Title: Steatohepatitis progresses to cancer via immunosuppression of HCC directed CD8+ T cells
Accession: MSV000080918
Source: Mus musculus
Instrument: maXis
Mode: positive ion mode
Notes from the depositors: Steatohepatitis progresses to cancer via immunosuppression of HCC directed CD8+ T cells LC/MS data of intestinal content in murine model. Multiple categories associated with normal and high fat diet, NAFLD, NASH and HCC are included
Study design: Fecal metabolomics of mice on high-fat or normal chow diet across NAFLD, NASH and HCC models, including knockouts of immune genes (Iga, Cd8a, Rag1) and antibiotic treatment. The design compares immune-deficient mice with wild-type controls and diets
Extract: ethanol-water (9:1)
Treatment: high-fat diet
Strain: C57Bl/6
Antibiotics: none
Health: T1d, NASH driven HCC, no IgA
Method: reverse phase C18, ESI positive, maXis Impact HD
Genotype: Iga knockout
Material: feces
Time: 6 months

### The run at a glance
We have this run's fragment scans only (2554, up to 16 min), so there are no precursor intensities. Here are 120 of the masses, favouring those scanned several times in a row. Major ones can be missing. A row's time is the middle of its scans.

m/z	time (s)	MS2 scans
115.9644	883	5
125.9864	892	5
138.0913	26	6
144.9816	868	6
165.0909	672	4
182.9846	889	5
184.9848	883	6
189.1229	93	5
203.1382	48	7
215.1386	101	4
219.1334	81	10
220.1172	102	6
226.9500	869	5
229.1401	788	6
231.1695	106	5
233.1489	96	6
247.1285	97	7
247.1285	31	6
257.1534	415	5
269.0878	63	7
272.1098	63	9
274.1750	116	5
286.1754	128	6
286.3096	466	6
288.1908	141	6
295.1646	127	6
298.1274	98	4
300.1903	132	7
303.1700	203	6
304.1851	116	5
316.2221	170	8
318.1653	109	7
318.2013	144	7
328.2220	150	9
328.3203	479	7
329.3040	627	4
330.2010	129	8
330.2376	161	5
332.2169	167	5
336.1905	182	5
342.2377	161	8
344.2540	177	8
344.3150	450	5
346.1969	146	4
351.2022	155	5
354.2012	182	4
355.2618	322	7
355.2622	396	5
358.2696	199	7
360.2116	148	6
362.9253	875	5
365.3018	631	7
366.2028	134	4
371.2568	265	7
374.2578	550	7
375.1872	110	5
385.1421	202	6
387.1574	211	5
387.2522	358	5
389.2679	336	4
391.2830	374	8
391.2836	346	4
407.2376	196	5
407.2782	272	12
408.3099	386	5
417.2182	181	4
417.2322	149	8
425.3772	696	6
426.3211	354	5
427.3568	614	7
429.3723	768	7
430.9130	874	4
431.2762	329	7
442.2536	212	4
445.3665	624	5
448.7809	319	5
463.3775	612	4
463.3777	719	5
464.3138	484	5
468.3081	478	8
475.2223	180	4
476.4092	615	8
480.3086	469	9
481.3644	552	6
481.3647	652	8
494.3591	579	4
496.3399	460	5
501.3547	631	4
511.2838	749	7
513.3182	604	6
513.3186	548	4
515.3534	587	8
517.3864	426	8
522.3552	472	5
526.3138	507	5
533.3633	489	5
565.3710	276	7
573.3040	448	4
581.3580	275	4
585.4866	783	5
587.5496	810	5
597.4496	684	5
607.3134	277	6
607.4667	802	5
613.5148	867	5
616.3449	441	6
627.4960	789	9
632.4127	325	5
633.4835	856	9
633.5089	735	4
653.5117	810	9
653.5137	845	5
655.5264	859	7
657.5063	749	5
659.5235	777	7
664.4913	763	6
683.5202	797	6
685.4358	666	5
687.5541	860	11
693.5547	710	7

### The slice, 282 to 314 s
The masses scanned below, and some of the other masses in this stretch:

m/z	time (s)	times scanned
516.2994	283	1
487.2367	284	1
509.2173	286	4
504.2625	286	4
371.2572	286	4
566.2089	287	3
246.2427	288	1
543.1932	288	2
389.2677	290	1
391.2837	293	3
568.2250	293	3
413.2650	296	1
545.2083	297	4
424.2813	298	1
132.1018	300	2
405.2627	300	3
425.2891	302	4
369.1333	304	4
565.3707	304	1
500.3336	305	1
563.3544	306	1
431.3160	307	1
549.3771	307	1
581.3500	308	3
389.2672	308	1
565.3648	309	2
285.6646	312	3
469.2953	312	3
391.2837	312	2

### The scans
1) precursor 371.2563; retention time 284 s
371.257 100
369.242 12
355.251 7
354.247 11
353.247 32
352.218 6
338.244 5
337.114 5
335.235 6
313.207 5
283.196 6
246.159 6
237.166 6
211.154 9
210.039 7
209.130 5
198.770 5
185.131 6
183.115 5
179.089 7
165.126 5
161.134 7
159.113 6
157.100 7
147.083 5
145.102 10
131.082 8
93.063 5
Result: Ion formula probably C24H35O3+.

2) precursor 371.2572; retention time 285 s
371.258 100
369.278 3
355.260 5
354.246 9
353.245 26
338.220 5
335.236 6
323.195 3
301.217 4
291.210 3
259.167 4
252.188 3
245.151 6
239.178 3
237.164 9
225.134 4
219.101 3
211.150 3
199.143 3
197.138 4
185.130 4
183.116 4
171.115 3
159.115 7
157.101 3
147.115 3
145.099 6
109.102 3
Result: The ion is C24H35O3+.

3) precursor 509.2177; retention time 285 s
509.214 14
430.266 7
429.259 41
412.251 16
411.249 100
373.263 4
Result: C24H38NaO8S+; most likely C24H38O8S as [M+Na]+. No structure assigned. A better scan would help confirm this.
Peak formulas, by exact mass:
  411.249 = C24H36NaO4+ loss of H2O4S
  429.259 = C24H38NaO5+ loss of SO3
  509.214 = C24H38NaO8S+ (precursor)

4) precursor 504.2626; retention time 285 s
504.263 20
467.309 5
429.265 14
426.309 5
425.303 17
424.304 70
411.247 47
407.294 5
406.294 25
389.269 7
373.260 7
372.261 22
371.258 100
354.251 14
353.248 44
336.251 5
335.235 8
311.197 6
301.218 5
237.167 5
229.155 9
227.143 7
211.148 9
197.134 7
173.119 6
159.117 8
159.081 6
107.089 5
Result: Appears at about the same time as scan 3, and together they fit one molecule, C24H38O8S, as [M+Na]+ there and [M+NH4]+ here. So this ion is probably C24H42NO8S+.

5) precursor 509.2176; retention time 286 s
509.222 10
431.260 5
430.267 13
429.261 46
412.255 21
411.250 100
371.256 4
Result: C24H38NaO8S+; most likely C24H38O8S as [M+Na]+. No structure assigned. A better scan would help confirm this.
Peak formulas, by exact mass:
  371.256 = C22H36NaO3+ loss of C2H2O5S
  411.250 = C24H36NaO4+ loss of H2O4S
  429.261 = C24H38NaO5+ loss of SO3
  509.222 = C24H38NaO8S+ (precursor)
Ranked candidates for C24H38O8S [M+Na]+:
  CC(CCC(=O)O)C1CCC2C3C(O)CC4CC(OS(=O)(=O)O)CCC4(C)C3CC(=O)C12C (in silico): 0.05
  CC(CCC(=O)O)C1CCC2C3C(=O)CC4CC(OS(=O)(=O)O)CCC4(C)C3CC(O)C12C (in silico): 0.03
  CC(CCC(=O)O)C1CCC2C3C(OS(=O)(=O)O)CC4CC(=O)CCC4(C)C3CC(O)C12C: 0.03
  something else: 0.89

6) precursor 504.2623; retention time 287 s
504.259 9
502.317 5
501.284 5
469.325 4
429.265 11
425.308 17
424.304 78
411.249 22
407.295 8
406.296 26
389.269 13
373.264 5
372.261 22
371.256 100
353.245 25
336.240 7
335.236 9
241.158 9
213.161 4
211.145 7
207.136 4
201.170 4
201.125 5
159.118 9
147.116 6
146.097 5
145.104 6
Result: Comes out with scan 3, and the two masses fit one molecule, C24H38O8S, as [M+Na]+ there and [M+NH4]+ here. So this ion is probably C24H42NO8S+.

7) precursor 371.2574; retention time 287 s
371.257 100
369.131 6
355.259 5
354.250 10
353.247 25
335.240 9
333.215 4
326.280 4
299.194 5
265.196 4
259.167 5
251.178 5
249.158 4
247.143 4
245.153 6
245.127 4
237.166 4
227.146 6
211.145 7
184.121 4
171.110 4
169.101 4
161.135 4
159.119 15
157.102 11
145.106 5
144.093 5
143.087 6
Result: The ion is C24H35O3+.

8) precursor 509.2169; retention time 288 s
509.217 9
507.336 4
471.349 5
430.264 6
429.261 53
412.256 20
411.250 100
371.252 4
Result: C24H38NaO8S+; most likely C24H38O8S as [M+Na]+. No structure assigned. Class: Steroids and steroid derivatives.
Peak formulas, by exact mass:
  411.250 = C24H36NaO4+ loss of H2O4S
  429.261 = C24H38NaO5+ loss of SO3
  509.217 = C24H38NaO8S+ (precursor)
Ranked candidates for C24H38O8S [M+Na]+:
  CC(CCC(=O)O)C1CCC2C3C(O)CC4CC(OS(=O)(=O)O)CCC4(C)C3CC(=O)C12C (in silico): 0.13
  CC(CCC(=O)O)C1CCC2C3C(OS(=O)(=O)O)CC4CC(=O)CCC4(C)C3CC(O)C12C: 0.13
  CC(CCC(=O)O)C1CCC2C3C(=O)CC4CC(O)CCC4(C)C3CC(OS(=O)(=O)O)C12C (in silico): 0.03
  something else: 0.71

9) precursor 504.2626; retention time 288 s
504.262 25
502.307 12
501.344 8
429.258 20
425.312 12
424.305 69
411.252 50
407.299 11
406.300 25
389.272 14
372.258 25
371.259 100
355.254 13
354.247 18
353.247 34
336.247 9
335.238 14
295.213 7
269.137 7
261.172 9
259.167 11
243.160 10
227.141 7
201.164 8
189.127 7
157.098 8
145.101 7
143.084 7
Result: Comes out with scan 3, and the two masses fit one molecule, C24H38O8S, as [M+Na]+ there and [M+NH4]+ here. The ion is then C24H42NO8S+.

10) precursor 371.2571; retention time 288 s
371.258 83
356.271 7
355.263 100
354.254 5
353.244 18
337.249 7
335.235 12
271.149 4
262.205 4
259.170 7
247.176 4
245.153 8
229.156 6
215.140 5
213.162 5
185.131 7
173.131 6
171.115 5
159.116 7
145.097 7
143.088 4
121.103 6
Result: The ion is C24H35O3+.

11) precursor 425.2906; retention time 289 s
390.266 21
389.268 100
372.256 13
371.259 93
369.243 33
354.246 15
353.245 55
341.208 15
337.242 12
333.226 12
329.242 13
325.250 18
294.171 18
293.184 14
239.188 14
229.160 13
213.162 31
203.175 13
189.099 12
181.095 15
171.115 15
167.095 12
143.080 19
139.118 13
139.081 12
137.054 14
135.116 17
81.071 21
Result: The ion is C24H41O6+. A better scan would help confirm this.

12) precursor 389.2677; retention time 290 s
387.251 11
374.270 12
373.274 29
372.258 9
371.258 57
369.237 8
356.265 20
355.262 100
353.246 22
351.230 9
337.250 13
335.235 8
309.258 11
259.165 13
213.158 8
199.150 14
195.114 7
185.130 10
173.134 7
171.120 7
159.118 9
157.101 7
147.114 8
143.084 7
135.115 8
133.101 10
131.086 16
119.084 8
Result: The ion is C24H37O4+.

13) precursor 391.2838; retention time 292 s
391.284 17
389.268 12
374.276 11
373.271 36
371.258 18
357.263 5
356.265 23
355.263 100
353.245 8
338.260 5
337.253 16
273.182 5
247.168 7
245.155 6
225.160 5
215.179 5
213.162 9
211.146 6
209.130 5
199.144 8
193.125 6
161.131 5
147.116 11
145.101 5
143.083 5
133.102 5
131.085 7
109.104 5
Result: The ion is C24H39O4+. Class: Steroids and steroid derivatives.
Peak formulas, by exact mass:
  131.085 = C10H11+
  133.102 = C10H13+
  145.101 = C11H13+
  147.116 = C11H15+
  215.179 = C16H23+ loss of C8H16O4
  245.155 = C16H21O2+ loss of C8H18O2
  247.168 = C16H23O2+ loss of C8H16O2
  337.253 = C24H33O+ loss of 3 H2O
  355.263 = C24H35O2+ loss of 2 H2O
  391.284 = C24H39O4+ (precursor)

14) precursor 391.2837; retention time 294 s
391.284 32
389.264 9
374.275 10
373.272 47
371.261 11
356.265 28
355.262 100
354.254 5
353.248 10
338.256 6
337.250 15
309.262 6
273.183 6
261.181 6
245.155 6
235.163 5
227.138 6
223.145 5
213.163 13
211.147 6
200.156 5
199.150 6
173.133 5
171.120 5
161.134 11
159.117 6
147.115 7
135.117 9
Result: The ion is C24H39O4+. A better scan would help confirm this.
Peak formulas, by exact mass:
  135.117 = C10H15+
  159.117 = C12H15+
  173.133 = C13H17+
  211.147 = C16H19+
  213.163 = C16H21+ loss of C8H18O4
  355.262 = C24H35O2+ loss of 2 H2O
  373.272 = C24H37O3+ loss of H2O
  391.284 = C24H39O4+ (precursor)

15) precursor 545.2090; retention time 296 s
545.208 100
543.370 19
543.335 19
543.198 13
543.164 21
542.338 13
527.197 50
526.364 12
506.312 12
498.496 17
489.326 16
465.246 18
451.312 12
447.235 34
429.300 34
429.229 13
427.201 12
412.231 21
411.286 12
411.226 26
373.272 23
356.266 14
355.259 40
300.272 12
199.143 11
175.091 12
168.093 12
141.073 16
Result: Losses from the precursor: HPO3 to 465.246, H3PO4 to 447.235.

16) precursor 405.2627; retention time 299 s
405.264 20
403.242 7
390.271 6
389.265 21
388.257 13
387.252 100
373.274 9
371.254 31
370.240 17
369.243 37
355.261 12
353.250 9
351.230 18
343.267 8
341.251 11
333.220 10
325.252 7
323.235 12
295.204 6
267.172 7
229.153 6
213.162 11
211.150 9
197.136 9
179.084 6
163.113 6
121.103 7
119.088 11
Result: The ion is C24H37O5+. Class: Steroids and steroid derivatives. A better scan would help confirm this.
Peak formulas, by exact mass:
  295.204 = C21H27O+
  323.235 = C23H31O+
  325.252 = C23H33O+ loss of CH4O4
  333.220 = C24H29O+
  369.243 = C24H33O3+ loss of 2 H2O
  387.252 = C24H35O4+ loss of H2O
  405.264 = C24H37O5+ (precursor)

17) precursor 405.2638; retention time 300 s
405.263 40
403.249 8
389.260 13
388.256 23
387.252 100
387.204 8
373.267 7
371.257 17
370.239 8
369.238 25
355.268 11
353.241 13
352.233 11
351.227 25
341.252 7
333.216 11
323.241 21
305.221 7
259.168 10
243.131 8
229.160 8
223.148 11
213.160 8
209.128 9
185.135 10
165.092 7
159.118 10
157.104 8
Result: The ion is C24H37O5+. A better scan would help confirm this.

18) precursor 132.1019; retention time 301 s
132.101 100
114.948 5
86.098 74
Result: The ion is C6H14NO2+. A better scan would help confirm this.

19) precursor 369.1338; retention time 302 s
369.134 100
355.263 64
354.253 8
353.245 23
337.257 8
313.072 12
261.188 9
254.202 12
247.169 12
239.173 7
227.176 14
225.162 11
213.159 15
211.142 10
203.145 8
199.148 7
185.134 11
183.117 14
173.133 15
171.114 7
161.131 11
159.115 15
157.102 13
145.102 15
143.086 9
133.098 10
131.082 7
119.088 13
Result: Ion formula probably C16H26NaO6S+. This ion alone may not settle the call.

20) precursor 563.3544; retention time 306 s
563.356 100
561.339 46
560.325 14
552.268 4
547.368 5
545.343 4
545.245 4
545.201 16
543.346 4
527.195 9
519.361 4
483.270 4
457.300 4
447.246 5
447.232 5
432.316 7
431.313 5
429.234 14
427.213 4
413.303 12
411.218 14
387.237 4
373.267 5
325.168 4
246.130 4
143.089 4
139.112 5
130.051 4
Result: Ion formula probably C30H52NaO8+.

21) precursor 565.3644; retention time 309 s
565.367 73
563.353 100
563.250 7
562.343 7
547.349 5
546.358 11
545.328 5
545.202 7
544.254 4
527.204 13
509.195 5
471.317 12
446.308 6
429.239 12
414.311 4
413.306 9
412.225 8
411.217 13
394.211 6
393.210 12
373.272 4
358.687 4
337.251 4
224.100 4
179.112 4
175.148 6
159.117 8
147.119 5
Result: Ion formula probably C31H53N2O5S+.

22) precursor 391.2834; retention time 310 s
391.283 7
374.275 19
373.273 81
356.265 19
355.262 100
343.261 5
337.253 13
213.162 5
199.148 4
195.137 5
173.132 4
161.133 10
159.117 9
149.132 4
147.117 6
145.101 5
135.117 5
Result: The ion is C24H39O4+.
Peak formulas, by exact mass:
  135.117 = C10H15+
  145.101 = C11H13+
  147.117 = C11H15+
  149.132 = C11H17+
  159.117 = C12H15+
  161.133 = C12H17+
  173.132 = C13H17+
  199.148 = C15H19+ loss of C9H20O4
  337.253 = C24H33O+ loss of 3 H2O
  343.261 = C23H35O2+ loss of CH4O2
  355.262 = C24H35O2+ loss of 2 H2O
  373.273 = C24H37O3+ loss of H2O
  391.283 = C24H39O4+ (precursor)

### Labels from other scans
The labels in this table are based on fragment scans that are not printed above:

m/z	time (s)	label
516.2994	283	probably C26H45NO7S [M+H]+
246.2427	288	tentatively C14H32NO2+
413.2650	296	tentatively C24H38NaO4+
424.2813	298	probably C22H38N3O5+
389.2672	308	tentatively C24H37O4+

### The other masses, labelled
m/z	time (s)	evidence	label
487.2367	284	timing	probably [M+H]+ of the molecule that gives 509.2173 (C24H38O8S)
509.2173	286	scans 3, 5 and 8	probably C24H38O8S [M+Na]+
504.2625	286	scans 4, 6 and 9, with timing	probably [M+NH4]+ of the molecule that gives 509.2173 (C24H38O8S)
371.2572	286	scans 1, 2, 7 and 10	tentatively C24H35O3+
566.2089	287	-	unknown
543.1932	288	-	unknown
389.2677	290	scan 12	probably C24H37O4+
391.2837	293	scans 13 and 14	C24H39O4+
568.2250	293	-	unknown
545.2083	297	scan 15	unknown
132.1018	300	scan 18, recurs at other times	probably C6H14NO2+ (perhaps background, or a peak's tail)
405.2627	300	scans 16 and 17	probably C24H37O5+
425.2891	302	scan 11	probably C24H41O6+
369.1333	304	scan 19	tentatively C16H26NaO6S+
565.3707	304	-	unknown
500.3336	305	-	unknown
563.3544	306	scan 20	tentatively C30H52NaO8+
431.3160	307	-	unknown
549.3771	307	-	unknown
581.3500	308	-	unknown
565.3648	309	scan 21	tentatively C31H53N2O5S+
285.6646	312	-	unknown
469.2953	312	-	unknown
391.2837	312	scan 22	C24H39O4+

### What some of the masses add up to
- At 286 s, 3 masses probably come from one molecule, C24H38O8S: 509.2173 [M+Na]+, 487.2367 [M+H]+ and 504.2625 [M+NH4]+.